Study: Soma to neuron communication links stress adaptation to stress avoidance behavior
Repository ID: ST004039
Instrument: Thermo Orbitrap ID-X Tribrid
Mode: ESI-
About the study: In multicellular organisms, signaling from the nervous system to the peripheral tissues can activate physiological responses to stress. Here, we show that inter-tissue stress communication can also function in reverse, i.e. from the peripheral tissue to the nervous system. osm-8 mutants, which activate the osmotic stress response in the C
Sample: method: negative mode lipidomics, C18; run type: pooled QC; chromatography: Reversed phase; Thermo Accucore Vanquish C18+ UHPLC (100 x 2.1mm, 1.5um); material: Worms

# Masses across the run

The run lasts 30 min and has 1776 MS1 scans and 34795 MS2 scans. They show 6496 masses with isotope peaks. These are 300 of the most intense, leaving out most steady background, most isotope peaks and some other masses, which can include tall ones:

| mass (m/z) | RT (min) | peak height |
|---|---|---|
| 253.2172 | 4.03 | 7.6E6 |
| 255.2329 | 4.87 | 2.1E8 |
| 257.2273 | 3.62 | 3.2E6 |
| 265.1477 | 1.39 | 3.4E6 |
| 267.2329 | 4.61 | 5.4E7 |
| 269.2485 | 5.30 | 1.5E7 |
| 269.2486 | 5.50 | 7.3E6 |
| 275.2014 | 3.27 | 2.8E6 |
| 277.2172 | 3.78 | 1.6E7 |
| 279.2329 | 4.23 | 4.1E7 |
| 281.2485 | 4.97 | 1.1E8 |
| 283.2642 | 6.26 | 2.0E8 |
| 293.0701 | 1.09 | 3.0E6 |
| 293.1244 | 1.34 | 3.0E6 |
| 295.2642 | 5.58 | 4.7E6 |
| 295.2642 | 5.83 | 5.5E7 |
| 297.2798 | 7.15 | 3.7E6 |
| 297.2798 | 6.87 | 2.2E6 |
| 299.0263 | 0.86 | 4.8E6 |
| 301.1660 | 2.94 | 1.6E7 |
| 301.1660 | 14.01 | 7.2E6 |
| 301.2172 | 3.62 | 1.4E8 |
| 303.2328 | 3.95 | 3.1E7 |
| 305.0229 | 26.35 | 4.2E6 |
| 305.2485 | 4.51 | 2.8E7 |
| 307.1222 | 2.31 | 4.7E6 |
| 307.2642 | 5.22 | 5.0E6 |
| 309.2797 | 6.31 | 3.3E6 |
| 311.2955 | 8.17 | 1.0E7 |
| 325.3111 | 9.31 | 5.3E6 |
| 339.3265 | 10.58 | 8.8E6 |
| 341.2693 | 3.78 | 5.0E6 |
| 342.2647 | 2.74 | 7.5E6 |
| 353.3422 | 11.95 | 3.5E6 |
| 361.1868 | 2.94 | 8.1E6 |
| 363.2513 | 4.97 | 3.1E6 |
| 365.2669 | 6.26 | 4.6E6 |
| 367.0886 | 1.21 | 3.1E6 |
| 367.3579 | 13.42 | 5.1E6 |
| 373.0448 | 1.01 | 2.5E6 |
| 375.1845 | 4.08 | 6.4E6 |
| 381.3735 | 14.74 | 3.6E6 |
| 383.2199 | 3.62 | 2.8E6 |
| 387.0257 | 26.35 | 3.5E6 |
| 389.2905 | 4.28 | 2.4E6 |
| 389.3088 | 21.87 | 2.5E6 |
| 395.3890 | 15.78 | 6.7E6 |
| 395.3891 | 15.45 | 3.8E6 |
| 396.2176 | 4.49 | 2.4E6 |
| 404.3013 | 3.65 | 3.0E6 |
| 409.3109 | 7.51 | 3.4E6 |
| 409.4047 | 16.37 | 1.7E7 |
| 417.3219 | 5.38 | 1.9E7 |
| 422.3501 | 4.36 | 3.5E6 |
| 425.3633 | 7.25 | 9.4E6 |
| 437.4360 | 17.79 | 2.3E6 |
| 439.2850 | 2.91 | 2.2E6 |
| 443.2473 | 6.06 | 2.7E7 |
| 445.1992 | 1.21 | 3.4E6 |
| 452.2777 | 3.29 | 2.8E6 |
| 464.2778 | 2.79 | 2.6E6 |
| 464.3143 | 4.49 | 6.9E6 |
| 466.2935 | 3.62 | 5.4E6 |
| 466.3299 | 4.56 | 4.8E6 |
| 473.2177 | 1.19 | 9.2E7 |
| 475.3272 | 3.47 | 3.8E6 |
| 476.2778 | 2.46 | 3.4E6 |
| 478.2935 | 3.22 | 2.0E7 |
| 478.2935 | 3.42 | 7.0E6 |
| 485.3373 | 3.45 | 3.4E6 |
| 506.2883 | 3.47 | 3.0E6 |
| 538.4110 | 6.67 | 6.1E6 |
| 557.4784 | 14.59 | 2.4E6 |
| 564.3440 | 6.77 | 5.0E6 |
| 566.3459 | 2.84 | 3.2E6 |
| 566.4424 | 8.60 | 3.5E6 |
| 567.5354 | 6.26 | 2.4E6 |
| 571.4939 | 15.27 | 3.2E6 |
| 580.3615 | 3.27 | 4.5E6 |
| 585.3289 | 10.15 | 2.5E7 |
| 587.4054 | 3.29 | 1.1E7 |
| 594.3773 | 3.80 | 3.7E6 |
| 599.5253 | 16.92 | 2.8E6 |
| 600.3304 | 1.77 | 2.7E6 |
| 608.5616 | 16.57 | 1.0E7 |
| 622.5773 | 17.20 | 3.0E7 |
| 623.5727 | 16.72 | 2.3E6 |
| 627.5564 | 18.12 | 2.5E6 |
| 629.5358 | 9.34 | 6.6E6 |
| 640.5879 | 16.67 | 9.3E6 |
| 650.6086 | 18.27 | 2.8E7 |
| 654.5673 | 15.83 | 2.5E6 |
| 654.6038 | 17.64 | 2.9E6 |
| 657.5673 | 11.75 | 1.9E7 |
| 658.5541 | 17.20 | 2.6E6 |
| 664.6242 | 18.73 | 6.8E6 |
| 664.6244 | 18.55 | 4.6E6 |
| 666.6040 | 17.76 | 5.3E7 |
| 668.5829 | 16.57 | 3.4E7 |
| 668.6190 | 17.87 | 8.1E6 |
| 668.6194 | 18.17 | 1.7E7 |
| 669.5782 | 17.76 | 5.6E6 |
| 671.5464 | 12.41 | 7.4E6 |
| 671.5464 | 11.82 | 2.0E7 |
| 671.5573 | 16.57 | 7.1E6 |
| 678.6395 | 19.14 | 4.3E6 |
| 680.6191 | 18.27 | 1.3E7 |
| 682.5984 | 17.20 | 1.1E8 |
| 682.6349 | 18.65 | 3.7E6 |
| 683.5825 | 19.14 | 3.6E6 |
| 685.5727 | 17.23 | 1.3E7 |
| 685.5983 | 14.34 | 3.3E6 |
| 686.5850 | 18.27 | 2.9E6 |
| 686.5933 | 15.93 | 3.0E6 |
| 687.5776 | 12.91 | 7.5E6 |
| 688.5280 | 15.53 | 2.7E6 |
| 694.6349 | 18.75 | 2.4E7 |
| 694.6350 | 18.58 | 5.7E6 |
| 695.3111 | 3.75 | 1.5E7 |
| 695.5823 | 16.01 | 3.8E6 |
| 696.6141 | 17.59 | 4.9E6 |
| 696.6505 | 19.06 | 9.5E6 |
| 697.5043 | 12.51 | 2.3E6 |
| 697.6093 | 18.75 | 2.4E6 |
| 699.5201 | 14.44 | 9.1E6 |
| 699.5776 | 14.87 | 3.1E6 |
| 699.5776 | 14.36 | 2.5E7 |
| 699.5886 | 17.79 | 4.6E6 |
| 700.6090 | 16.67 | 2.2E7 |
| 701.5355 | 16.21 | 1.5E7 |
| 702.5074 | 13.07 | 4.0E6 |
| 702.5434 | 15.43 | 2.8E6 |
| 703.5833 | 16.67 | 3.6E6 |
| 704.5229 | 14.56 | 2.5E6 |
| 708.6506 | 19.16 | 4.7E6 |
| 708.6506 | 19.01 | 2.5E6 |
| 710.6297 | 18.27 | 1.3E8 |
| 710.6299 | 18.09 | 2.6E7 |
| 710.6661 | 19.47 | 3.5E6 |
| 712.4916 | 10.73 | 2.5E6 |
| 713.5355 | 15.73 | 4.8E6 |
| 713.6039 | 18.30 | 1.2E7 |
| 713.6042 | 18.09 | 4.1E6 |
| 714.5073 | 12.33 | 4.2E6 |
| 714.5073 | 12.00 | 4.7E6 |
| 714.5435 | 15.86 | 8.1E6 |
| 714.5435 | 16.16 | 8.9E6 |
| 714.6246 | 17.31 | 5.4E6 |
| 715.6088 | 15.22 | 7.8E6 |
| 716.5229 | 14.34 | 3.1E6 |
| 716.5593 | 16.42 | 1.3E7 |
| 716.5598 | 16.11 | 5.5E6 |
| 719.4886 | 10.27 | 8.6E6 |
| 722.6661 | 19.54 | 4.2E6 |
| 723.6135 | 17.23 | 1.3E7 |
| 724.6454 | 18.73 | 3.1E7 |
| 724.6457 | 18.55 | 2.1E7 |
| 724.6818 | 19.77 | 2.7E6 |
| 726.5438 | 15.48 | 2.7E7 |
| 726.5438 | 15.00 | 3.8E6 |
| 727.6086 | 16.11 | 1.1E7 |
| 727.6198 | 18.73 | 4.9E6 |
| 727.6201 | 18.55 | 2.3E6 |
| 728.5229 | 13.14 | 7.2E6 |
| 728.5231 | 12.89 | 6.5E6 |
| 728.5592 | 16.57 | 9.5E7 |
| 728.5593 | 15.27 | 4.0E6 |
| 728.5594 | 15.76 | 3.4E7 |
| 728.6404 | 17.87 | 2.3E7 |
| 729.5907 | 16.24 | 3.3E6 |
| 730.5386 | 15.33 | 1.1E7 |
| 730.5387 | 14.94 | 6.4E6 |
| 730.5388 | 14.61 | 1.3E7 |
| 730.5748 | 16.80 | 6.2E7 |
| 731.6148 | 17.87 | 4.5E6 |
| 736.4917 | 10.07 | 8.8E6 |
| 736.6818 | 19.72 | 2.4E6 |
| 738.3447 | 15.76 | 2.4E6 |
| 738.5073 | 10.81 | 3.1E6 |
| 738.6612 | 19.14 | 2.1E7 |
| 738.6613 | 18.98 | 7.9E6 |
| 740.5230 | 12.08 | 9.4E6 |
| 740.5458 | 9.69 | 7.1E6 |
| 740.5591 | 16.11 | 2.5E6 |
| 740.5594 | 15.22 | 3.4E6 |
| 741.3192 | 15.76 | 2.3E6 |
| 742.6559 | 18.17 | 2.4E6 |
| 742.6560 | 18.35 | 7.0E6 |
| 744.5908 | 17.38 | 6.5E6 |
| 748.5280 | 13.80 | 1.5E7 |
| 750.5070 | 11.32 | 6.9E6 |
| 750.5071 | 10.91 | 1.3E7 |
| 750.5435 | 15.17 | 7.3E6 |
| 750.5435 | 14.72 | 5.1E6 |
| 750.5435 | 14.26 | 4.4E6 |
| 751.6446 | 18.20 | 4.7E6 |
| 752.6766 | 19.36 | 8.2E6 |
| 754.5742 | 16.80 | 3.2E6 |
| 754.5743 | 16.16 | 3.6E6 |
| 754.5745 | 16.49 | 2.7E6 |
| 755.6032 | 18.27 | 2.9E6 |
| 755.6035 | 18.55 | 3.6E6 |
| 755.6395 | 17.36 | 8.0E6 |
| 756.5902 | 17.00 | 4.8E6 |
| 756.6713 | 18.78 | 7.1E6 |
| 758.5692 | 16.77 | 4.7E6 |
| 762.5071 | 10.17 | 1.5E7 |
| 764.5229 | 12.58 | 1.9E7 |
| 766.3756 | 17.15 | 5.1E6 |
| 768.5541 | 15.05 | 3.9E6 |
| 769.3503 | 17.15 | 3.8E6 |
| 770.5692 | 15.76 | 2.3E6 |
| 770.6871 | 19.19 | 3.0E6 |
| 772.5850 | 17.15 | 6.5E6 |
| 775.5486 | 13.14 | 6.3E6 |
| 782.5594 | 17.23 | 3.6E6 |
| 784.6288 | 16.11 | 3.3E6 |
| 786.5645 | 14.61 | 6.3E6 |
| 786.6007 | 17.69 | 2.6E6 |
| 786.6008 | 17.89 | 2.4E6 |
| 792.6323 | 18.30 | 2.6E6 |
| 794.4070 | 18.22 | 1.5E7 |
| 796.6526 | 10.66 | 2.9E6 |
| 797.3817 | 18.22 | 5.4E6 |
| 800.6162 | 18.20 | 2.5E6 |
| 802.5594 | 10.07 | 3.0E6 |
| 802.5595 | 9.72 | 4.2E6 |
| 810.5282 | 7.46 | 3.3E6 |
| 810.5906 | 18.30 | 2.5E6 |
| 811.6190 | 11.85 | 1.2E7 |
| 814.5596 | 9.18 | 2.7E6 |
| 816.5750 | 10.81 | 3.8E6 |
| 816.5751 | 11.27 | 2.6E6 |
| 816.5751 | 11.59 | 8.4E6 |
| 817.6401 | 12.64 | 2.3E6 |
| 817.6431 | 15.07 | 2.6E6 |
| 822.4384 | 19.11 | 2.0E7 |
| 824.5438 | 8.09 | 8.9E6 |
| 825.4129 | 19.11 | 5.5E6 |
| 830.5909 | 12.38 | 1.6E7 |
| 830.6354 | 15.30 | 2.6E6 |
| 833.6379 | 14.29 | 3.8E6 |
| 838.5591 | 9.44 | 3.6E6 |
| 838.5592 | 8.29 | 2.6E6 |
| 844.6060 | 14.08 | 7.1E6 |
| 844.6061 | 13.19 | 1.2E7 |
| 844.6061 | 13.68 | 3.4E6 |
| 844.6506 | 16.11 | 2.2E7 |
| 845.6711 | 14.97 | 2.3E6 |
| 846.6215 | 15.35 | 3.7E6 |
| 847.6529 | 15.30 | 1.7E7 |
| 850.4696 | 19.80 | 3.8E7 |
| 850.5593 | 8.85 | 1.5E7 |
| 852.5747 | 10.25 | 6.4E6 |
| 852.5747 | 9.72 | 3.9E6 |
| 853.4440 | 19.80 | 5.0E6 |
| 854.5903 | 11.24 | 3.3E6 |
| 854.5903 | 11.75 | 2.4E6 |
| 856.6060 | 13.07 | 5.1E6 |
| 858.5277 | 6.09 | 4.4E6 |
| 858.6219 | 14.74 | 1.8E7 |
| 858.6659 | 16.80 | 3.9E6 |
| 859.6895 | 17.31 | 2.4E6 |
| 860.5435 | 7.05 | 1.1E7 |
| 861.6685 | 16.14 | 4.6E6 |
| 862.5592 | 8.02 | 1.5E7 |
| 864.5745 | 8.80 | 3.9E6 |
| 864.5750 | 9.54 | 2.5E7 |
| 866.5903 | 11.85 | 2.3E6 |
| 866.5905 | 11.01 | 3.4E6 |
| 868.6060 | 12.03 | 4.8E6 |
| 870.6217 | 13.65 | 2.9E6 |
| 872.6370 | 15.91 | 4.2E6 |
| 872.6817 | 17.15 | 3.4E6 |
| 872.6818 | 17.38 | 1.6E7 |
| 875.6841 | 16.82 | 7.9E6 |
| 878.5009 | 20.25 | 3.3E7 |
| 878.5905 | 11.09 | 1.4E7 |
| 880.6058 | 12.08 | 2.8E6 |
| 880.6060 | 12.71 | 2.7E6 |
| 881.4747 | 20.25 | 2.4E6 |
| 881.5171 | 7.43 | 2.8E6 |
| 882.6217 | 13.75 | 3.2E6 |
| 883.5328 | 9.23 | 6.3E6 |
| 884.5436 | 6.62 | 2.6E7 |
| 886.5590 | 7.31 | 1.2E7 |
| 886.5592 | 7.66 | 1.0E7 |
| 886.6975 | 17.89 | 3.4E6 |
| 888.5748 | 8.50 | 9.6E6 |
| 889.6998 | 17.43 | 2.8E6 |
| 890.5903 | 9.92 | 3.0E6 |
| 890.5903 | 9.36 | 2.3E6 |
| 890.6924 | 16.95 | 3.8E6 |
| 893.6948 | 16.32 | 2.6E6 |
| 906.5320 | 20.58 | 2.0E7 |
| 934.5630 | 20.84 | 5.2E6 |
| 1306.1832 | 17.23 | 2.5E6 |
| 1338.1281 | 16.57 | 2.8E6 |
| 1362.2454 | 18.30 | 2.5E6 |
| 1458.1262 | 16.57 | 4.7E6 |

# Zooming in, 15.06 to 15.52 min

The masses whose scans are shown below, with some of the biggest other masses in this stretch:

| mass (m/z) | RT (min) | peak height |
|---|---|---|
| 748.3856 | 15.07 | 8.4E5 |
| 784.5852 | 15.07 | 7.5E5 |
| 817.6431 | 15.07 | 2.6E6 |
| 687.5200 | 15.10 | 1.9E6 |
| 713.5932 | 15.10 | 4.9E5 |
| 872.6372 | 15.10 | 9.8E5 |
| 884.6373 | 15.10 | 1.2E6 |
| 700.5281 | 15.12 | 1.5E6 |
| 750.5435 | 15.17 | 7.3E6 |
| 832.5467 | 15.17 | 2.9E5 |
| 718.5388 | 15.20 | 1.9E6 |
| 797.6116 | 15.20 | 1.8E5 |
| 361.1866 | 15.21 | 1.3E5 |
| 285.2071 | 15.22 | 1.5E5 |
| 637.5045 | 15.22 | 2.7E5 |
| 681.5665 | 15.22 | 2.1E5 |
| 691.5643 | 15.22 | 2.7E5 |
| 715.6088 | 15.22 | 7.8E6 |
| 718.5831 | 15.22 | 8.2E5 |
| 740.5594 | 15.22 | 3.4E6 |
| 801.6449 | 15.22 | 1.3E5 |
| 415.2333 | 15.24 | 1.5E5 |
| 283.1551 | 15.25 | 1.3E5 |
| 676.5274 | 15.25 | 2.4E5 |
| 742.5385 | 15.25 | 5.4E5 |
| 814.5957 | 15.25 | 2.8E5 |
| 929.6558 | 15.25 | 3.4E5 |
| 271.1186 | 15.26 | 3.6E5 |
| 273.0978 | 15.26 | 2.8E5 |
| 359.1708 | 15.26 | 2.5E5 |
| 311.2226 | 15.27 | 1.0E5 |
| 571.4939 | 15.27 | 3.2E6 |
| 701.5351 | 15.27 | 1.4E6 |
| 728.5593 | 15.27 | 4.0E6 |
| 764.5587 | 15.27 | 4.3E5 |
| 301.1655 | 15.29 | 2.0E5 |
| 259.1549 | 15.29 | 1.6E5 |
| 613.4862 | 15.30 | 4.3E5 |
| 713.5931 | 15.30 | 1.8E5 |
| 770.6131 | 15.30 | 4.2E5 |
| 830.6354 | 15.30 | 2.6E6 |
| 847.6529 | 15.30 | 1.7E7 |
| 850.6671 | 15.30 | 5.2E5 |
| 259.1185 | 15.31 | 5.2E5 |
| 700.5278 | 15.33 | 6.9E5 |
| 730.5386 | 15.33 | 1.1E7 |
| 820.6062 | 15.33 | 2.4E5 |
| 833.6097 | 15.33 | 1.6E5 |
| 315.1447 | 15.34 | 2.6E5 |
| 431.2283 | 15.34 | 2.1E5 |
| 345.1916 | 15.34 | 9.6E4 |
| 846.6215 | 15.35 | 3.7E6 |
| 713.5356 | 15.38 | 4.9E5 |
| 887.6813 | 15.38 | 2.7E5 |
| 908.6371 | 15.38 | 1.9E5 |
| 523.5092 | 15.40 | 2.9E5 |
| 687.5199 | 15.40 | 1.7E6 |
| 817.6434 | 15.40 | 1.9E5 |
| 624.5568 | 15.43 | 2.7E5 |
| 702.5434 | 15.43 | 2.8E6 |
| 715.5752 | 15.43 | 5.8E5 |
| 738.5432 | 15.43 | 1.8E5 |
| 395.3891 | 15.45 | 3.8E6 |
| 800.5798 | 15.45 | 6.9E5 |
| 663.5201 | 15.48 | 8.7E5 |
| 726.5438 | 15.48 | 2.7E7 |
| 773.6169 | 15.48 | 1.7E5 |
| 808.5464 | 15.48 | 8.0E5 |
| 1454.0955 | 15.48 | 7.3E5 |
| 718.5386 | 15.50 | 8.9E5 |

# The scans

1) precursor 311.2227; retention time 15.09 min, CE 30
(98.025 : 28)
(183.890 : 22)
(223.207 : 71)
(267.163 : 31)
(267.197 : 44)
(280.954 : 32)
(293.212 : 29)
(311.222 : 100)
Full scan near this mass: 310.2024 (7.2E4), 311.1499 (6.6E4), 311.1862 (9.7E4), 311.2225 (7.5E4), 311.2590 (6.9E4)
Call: C18H31O4-; most likely C18H32O4 as [M-H]-. No structure assigned. Confidence 0.77. The spectrum may be mixed.
Fragment ions:
- 223.207 = C15H27O- (loss of C3H4O3)
- 267.197 = C16H27O3- (loss of C2H4O)
- 293.212 = C18H29O3- (loss of H2O)
- 311.222 = C18H31O4- (precursor)

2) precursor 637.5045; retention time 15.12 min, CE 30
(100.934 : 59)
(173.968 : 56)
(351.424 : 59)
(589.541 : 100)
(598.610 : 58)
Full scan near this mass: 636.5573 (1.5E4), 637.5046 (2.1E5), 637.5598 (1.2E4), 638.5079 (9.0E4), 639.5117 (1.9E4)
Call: Likely inorganic or metal-containing ion. Confidence 0.65.

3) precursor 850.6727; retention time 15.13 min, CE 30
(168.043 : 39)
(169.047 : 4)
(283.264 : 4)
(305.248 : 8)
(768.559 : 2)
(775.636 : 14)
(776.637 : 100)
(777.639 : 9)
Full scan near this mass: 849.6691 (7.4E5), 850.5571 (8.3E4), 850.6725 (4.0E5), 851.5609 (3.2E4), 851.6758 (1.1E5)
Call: Best ion formula, uncertain: C46H94N2O9P-. What was isolated is the M+1 isotope of that ion.

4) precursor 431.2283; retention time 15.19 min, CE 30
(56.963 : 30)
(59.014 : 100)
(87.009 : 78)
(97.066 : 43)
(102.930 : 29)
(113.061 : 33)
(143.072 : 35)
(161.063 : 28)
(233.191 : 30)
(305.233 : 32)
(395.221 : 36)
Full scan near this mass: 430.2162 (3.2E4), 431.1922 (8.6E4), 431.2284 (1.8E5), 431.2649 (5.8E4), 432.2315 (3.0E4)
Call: Best ion formula, uncertain: C21H35O9-. Confidence 0.85.
Fragment ions:
- 59.014 = C2H3O2-
- 87.009 = C3H3O3-
- 97.066 = C6H9O-
- 113.061 = C6H9O2-
- 143.072 = C7H11O3-
- 233.191 = C16H25O- (loss of C5H10O8)

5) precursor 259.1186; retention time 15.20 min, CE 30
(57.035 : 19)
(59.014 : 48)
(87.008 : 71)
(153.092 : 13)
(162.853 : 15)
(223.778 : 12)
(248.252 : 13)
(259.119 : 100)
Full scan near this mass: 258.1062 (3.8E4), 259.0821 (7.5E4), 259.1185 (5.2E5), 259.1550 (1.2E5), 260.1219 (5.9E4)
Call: Ion formula C12H19O6-; adduct and structure open. Confidence 0.99.
Fragment ions:
- 57.035 = C3H5O-
- 59.014 = C2H3O2-
- 87.008 = C3H3O3- (loss of C9H16O3)
- 153.092 = C9H13O2- (loss of C3H6O4)
- 259.119 = C12H19O6- (precursor)

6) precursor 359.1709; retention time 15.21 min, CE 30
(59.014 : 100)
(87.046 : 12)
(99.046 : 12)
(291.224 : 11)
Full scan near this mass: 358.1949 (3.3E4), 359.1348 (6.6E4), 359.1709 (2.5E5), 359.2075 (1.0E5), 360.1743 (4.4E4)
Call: Ion formula C17H27O8-; adduct and structure open. Possibly formed in the source. Confidence 0.94.
Fragment ions:
- 59.014 = C2H3O2-
- 87.046 = C4H7O2-
- 99.046 = C5H7O2-

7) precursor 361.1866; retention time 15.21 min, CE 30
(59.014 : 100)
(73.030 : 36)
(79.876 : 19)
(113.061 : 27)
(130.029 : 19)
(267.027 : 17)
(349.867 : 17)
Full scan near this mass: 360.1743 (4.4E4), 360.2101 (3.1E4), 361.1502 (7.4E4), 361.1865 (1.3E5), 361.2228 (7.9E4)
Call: Ion formula C17H29O8-; adduct and structure open. Confidence 0.99.
Fragment ions:
- 59.014 = C2H3O2-
- 73.030 = C3H5O2-
- 113.061 = C6H9O2-

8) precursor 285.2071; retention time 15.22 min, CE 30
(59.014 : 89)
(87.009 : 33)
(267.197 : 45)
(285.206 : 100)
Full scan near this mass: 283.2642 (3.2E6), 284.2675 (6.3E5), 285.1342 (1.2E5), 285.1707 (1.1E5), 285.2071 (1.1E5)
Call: Ion formula C16H29O4-; adduct and structure open. Confidence 1.00.
Fragment ions:
- 59.014 = C2H3O2-
- 87.009 = C3H3O3- (loss of C13H26O)
- 267.197 = C16H27O3- (loss of H2O)
- 285.206 = C16H29O4- (precursor)

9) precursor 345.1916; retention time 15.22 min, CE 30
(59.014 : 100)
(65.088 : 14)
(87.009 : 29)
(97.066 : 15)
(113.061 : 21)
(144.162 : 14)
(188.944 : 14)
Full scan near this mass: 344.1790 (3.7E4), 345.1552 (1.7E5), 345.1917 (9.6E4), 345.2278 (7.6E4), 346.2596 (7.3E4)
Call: Ion formula C17H29O7-; adduct and structure open. Confidence 0.98.
Fragment ions:
- 59.014 = C2H3O2-
- 87.009 = C3H3O3-
- 97.066 = C6H9O-
- 113.061 = C6H9O2-

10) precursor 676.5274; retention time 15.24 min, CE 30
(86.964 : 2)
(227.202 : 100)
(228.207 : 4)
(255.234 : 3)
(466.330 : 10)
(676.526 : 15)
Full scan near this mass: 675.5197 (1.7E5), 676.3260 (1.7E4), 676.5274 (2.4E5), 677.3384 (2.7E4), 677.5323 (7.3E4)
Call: Ion formula C37H75NO7P-; adduct and structure open. Confidence 1.00. Class: Glycerophospholipids.
Fragment ions:
- 227.202 = C14H27O2-
- 466.330 = C23H49NO6P-
- 676.526 = C37H75NO7P- (precursor)

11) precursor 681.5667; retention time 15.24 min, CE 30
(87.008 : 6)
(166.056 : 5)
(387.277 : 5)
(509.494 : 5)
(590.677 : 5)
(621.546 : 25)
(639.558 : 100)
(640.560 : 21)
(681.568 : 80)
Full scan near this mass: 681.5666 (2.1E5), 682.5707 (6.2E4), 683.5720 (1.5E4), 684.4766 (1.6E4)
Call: Ion formula C41H77O7-; adduct and structure open. Confidence 0.96.
Fragment ions:
- 87.008 = C3H3O3-
- 509.494 = C33H65O3- (loss of C8H12O4)
- 621.546 = C39H73O5- (loss of C2H4O2)
- 639.558 = C39H75O6- (loss of C2H2O)
- 681.568 = C41H77O7- (precursor)

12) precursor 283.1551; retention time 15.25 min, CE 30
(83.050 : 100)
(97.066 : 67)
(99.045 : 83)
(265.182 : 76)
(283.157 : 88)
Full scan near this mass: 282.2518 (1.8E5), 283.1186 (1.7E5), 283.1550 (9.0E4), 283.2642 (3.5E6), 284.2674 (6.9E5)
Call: Ion formula C15H23O5-; adduct and structure open. Confidence 0.94.
Fragment ions:
- 83.050 = C5H7O-
- 97.066 = C6H9O- (loss of C9H14O4)
- 99.045 = C5H7O2- (loss of C10H16O3)
- 283.157 = C15H23O5- (precursor)

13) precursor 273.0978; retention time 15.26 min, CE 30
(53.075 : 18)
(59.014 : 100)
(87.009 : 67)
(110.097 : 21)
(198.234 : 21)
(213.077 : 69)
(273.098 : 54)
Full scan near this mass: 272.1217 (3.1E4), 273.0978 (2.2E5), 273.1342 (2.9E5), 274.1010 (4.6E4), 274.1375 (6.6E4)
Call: Ion formula C12H17O7-; adduct and structure open. Confidence 0.99.
Fragment ions:
- 59.014 = C2H3O2-
- 87.009 = C3H3O3- (loss of C9H14O4)
- 213.077 = C10H13O5- (loss of C2H4O2)
- 273.098 = C12H17O7- (precursor)

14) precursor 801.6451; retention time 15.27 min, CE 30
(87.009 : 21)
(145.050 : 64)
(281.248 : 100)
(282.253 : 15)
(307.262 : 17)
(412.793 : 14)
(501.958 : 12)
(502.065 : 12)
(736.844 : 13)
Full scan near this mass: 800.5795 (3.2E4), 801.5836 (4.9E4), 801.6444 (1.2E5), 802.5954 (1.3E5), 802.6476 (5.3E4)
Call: No formula scored well. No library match.

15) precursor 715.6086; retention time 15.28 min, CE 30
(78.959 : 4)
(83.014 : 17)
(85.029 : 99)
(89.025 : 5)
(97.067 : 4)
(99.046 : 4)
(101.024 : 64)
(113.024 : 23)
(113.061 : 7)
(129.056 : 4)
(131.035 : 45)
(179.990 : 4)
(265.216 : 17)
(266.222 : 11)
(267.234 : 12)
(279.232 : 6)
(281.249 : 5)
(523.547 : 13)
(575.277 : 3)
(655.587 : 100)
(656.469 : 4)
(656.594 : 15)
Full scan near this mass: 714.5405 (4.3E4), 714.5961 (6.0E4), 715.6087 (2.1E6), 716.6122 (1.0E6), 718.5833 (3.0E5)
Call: Best ion formula, uncertain: C42H83O8-. Confidence 0.76.
Fragment ions:
- 83.014 = C4H3O2-
- 85.029 = C4H5O2-
- 89.025 = C3H5O3-
- 99.046 = C5H7O2-
- 101.024 = C4H5O3-
- 113.024 = C5H5O3-
- 113.061 = C6H9O2-
- 131.035 = C5H7O4-
- 267.234 = C17H31O2-
- 279.232 = C18H31O2-
- 281.249 = C18H33O2-
- 523.547 = C35H71O2- (loss of C7H12O6)
- 655.587 = C40H79O6- (loss of C2H4O2)

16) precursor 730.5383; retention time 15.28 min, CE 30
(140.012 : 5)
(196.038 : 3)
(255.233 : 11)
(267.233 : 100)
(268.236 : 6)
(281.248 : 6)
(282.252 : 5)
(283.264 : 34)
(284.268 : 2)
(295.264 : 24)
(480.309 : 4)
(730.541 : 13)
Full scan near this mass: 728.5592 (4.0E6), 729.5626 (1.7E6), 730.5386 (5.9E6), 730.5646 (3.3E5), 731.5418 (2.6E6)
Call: [M-H]- of PE 17:1_18:0, C40H78NO8P (rule-based lipid annotation). Chain lengths come from the fragments; sn-positions and double-bond positions are open.
Fragment ions:
- 140.012 = C2H7NO4P-
- 255.233 = C16H31O2-
- 267.233 = C17H31O2-
- 281.248 = C18H33O2-
- 283.264 = C18H35O2-
- 295.264 = C19H35O2-
- 480.309 = C23H47NO7P-
- 730.541 = C40H77NO8P- (precursor)

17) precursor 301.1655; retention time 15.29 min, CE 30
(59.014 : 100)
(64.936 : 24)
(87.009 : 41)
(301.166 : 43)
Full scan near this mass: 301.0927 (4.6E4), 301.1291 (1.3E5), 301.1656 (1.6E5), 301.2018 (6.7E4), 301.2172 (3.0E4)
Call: Ion formula C15H25O6-; adduct and structure open. Confidence 0.95.
Fragment ions:
- 59.014 = C2H3O2-
- 87.009 = C3H3O3-
- 301.166 = C15H25O6- (precursor)

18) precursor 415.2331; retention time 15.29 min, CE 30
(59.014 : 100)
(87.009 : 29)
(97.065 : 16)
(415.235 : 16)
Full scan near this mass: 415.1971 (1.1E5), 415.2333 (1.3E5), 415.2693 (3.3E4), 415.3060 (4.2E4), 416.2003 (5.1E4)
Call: Ion formula C21H35O8-; adduct and structure open. Confidence 0.98.
Fragment ions:
- 59.014 = C2H3O2-
- 87.009 = C3H3O3-
- 97.065 = C6H9O-
- 415.235 = C21H35O8- (precursor)

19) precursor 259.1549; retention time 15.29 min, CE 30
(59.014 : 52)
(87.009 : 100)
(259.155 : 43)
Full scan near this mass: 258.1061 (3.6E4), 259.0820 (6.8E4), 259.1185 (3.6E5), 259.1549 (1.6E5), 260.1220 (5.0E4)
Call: Ion formula C13H23O5-; adduct and structure open. Confidence 0.99.
Fragment ions:
- 59.014 = C2H3O2-
- 87.009 = C3H3O3- (loss of C10H20O2)
- 259.155 = C13H23O5- (precursor)

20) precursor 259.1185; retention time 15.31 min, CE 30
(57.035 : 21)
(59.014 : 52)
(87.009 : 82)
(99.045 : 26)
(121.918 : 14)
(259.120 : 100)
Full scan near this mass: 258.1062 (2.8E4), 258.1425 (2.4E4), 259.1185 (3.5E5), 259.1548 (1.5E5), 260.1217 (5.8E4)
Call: Ion formula C12H19O6-; adduct and structure open. Confidence 0.99.
Fragment ions:
- 57.035 = C3H5O-
- 59.014 = C2H3O2-
- 87.009 = C3H3O3- (loss of C9H16O3)
- 99.045 = C5H7O2- (loss of C7H12O4)
- 259.120 = C12H19O6- (precursor)

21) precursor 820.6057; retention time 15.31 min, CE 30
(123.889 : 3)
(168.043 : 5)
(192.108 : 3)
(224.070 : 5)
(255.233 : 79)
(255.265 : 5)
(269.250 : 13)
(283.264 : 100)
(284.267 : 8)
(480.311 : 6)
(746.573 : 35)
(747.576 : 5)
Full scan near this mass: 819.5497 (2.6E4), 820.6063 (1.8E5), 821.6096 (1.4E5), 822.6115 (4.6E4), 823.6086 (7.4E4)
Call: [M+CH3COO]- of PC 16:0_18:0, C42H84NO8P (rule-based lipid annotation). Branching and the place of the chain on the backbone are not determined.
Fragment ions:
- 168.043 = C4H11NO4P-
- 224.070 = C7H15NO5P-
- 255.233 = C16H31O2-
- 283.264 = C18H35O2-
- 480.311 = C23H47NO7P-
- 746.573 = C41H81NO8P- (loss of C3H6O2)

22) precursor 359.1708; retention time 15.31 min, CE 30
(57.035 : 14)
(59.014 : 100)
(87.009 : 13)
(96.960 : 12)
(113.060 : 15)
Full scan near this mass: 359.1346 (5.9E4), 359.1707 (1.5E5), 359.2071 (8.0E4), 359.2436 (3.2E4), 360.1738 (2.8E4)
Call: Ion formula C17H27O8-; adduct and structure open. Confidence 0.99.
Fragment ions:
- 57.035 = C3H5O-
- 59.014 = C2H3O2-
- 87.009 = C3H3O3-
- 113.060 = C6H9O2-

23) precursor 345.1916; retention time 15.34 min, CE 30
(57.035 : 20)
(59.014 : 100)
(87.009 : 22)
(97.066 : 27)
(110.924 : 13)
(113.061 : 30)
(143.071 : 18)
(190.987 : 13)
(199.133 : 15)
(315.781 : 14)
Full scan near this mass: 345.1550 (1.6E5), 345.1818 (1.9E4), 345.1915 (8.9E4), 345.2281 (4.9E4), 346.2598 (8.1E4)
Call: Ion formula C17H29O7-; adduct and structure open. Confidence 0.97.
Fragment ions:
- 57.035 = C3H5O-
- 59.014 = C2H3O2-
- 87.009 = C3H3O3-
- 97.066 = C6H9O-
- 113.061 = C6H9O2-
- 143.071 = C7H11O3-

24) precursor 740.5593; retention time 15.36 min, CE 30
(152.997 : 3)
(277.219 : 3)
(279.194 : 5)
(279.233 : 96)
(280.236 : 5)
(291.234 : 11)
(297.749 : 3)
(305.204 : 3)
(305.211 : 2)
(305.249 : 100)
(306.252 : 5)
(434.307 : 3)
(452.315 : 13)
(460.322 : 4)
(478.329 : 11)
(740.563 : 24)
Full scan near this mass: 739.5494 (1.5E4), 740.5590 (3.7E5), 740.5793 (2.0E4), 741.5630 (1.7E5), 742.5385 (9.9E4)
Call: C42H79NO7P-; most likely C42H80NO7P as [M-H]-. No structure assigned. Confidence 0.97. Class: Glycerophospholipids.
Fragment ions:
- 279.233 = C18H31O2-
- 305.249 = C20H33O2-
- 452.315 = C22H47NO6P-
- 478.329 = C24H49NO6P-
- 740.563 = C42H79NO7P- (precursor)

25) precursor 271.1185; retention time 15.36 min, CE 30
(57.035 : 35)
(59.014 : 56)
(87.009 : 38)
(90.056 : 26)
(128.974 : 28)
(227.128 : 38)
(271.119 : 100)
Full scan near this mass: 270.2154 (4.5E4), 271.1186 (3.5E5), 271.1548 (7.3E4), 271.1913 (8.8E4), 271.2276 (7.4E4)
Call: Ion formula C13H19O6-; adduct and structure open. Confidence 0.99.
Fragment ions:
- 57.035 = C3H5O-
- 59.014 = C2H3O2-
- 87.009 = C3H3O3- (loss of C10H16O3)
- 271.119 = C13H19O6- (precursor)

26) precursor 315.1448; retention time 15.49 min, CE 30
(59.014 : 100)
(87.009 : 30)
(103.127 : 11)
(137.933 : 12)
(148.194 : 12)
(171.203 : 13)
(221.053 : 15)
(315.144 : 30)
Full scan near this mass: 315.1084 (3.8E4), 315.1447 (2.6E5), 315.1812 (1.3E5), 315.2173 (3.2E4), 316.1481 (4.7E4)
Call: Ion formula C15H23O7-; adduct and structure open. This scan alone may not settle the call. Confidence 0.96.
Fragment ions:
- 59.014 = C2H3O2-
- 87.009 = C3H3O3-
- 315.144 = C15H23O7- (precursor)

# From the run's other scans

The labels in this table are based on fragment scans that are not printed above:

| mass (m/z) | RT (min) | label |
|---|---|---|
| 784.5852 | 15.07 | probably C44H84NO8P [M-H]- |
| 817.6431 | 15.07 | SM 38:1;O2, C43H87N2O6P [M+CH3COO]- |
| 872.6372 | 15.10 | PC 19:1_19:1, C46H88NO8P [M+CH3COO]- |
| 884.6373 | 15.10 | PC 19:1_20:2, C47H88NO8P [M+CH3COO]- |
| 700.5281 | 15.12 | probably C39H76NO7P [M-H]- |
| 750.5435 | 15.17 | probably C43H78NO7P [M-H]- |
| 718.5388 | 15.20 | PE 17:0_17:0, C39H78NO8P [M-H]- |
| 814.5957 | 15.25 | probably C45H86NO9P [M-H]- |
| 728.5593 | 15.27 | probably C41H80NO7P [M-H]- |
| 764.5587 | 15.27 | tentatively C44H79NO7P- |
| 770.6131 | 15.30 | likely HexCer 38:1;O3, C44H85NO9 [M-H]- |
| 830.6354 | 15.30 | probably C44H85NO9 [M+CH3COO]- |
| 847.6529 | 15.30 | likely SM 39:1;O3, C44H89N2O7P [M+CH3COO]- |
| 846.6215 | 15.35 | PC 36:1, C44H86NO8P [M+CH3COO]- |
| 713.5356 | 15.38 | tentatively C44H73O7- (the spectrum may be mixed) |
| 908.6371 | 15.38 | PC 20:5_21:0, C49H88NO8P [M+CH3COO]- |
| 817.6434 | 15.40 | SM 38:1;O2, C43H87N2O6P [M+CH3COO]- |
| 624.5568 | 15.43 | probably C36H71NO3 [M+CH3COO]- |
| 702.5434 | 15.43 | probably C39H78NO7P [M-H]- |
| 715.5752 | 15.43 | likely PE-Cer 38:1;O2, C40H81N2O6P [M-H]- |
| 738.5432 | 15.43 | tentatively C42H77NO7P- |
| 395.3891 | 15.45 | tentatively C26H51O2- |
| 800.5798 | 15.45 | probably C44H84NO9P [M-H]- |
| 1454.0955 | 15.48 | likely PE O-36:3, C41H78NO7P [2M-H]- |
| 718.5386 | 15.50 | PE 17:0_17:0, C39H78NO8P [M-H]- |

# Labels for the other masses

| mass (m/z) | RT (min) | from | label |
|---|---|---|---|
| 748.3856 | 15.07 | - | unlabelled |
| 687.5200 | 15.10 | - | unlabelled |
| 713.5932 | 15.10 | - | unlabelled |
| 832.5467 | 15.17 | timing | probably [M-H+CH3COONa]- of the molecule that gives 750.5435 (C43H78NO7P) |
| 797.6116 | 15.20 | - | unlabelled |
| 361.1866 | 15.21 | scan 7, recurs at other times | C17H29O8- (perhaps background, or a peak's tail) |
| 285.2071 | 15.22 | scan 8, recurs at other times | C16H29O4- (perhaps background, or a peak's tail) |
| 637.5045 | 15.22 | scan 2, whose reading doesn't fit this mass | unlabelled |
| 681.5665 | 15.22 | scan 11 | C41H77O7- |
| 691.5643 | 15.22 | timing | probably [M+Cl]- of the molecule that gives 715.6088 (tentatively C40H80O6) |
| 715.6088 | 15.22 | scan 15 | tentatively C42H83O8-, which with 691.5643 and 718.5831 fits [M+CH3COO]- of C40H80O6 |
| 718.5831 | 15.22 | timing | probably [M+NO3]- of the molecule that gives 715.6088 (tentatively C40H80O6) |
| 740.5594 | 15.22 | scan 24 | probably C42H80NO7P [M-H]- |
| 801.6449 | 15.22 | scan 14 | unlabelled |
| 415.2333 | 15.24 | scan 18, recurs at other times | C21H35O8- (perhaps background, or a peak's tail) |
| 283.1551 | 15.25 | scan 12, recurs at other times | C15H23O5- (perhaps background, or a peak's tail) |
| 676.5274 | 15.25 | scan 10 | C37H75NO7P- |
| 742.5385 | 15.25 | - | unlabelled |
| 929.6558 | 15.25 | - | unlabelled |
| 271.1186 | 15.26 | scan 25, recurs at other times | C13H19O6- (perhaps background, or a peak's tail) |
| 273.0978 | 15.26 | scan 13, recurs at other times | C12H17O7- (perhaps background, or a peak's tail) |
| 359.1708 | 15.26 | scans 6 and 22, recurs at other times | C17H27O8- (perhaps background, or a peak's tail) |
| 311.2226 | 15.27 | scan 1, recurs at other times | probably C18H32O4 [M-H]- (the spectrum may be mixed) (perhaps background, or a peak's tail) |
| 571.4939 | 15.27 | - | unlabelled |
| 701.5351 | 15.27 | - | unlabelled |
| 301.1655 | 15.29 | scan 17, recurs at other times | C15H25O6- (perhaps background, or a peak's tail) |
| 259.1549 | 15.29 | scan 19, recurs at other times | C13H23O5- (perhaps background, or a peak's tail) |
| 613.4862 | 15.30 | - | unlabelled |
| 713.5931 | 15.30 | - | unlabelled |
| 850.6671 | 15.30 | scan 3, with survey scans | probably an isotope peak of 847.6529 |
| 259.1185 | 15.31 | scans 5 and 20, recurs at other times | C12H19O6- (perhaps background, or a peak's tail) |
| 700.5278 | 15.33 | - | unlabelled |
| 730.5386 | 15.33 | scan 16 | PE 17:1_18:0, C40H78NO8P [M-H]- |
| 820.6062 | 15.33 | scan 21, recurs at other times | PC 16:0_18:0, C42H84NO8P [M+CH3COO]- (perhaps background, or a peak's tail) |
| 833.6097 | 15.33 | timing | probably [M+NO3]- of the molecule that gives 770.6131 (likely HexCer 38:1;O3) |
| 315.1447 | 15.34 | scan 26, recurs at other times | probably C15H23O7- (perhaps background, or a peak's tail) |
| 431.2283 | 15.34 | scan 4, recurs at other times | tentatively C21H35O9- (perhaps background, or a peak's tail) |
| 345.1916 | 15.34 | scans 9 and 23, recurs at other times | C17H29O7- (perhaps background, or a peak's tail) |
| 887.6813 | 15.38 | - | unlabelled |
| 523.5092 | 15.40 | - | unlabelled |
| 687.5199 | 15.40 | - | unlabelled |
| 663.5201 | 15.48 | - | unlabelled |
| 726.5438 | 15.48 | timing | probably [M-H]- of the molecule that gives 1454.0955 (likely PE O-36:3) |
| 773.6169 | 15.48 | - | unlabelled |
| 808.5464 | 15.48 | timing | probably [M-H+CH3COONa]- of the molecule that gives 1454.0955 (likely PE O-36:3) |

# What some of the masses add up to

- At 15.17 min, 2 masses probably come from one molecule, C43H78NO7P: 750.5435 [M-H]- and 832.5467 [M-H+CH3COONa]-.
- At 15.22 min, 3 masses probably come from one molecule, C40H80O6: 715.6088 [M+CH3COO]-, 691.5643 [M+Cl]- and 718.5831 [M+NO3]-.
- At 15.30 min, 2 masses probably come from one molecule, likely HexCer 38:1;O3 (C44H85NO9): 770.6131 [M-H]- and 833.6097 [M+NO3]-.
- At 15.48 min, 3 masses probably come from one molecule, likely PE O-36:3 (C41H78NO7P): 1454.0955 [2M-H]-, 726.5438 [M-H]- and 808.5464 [M-H+CH3COONa]-.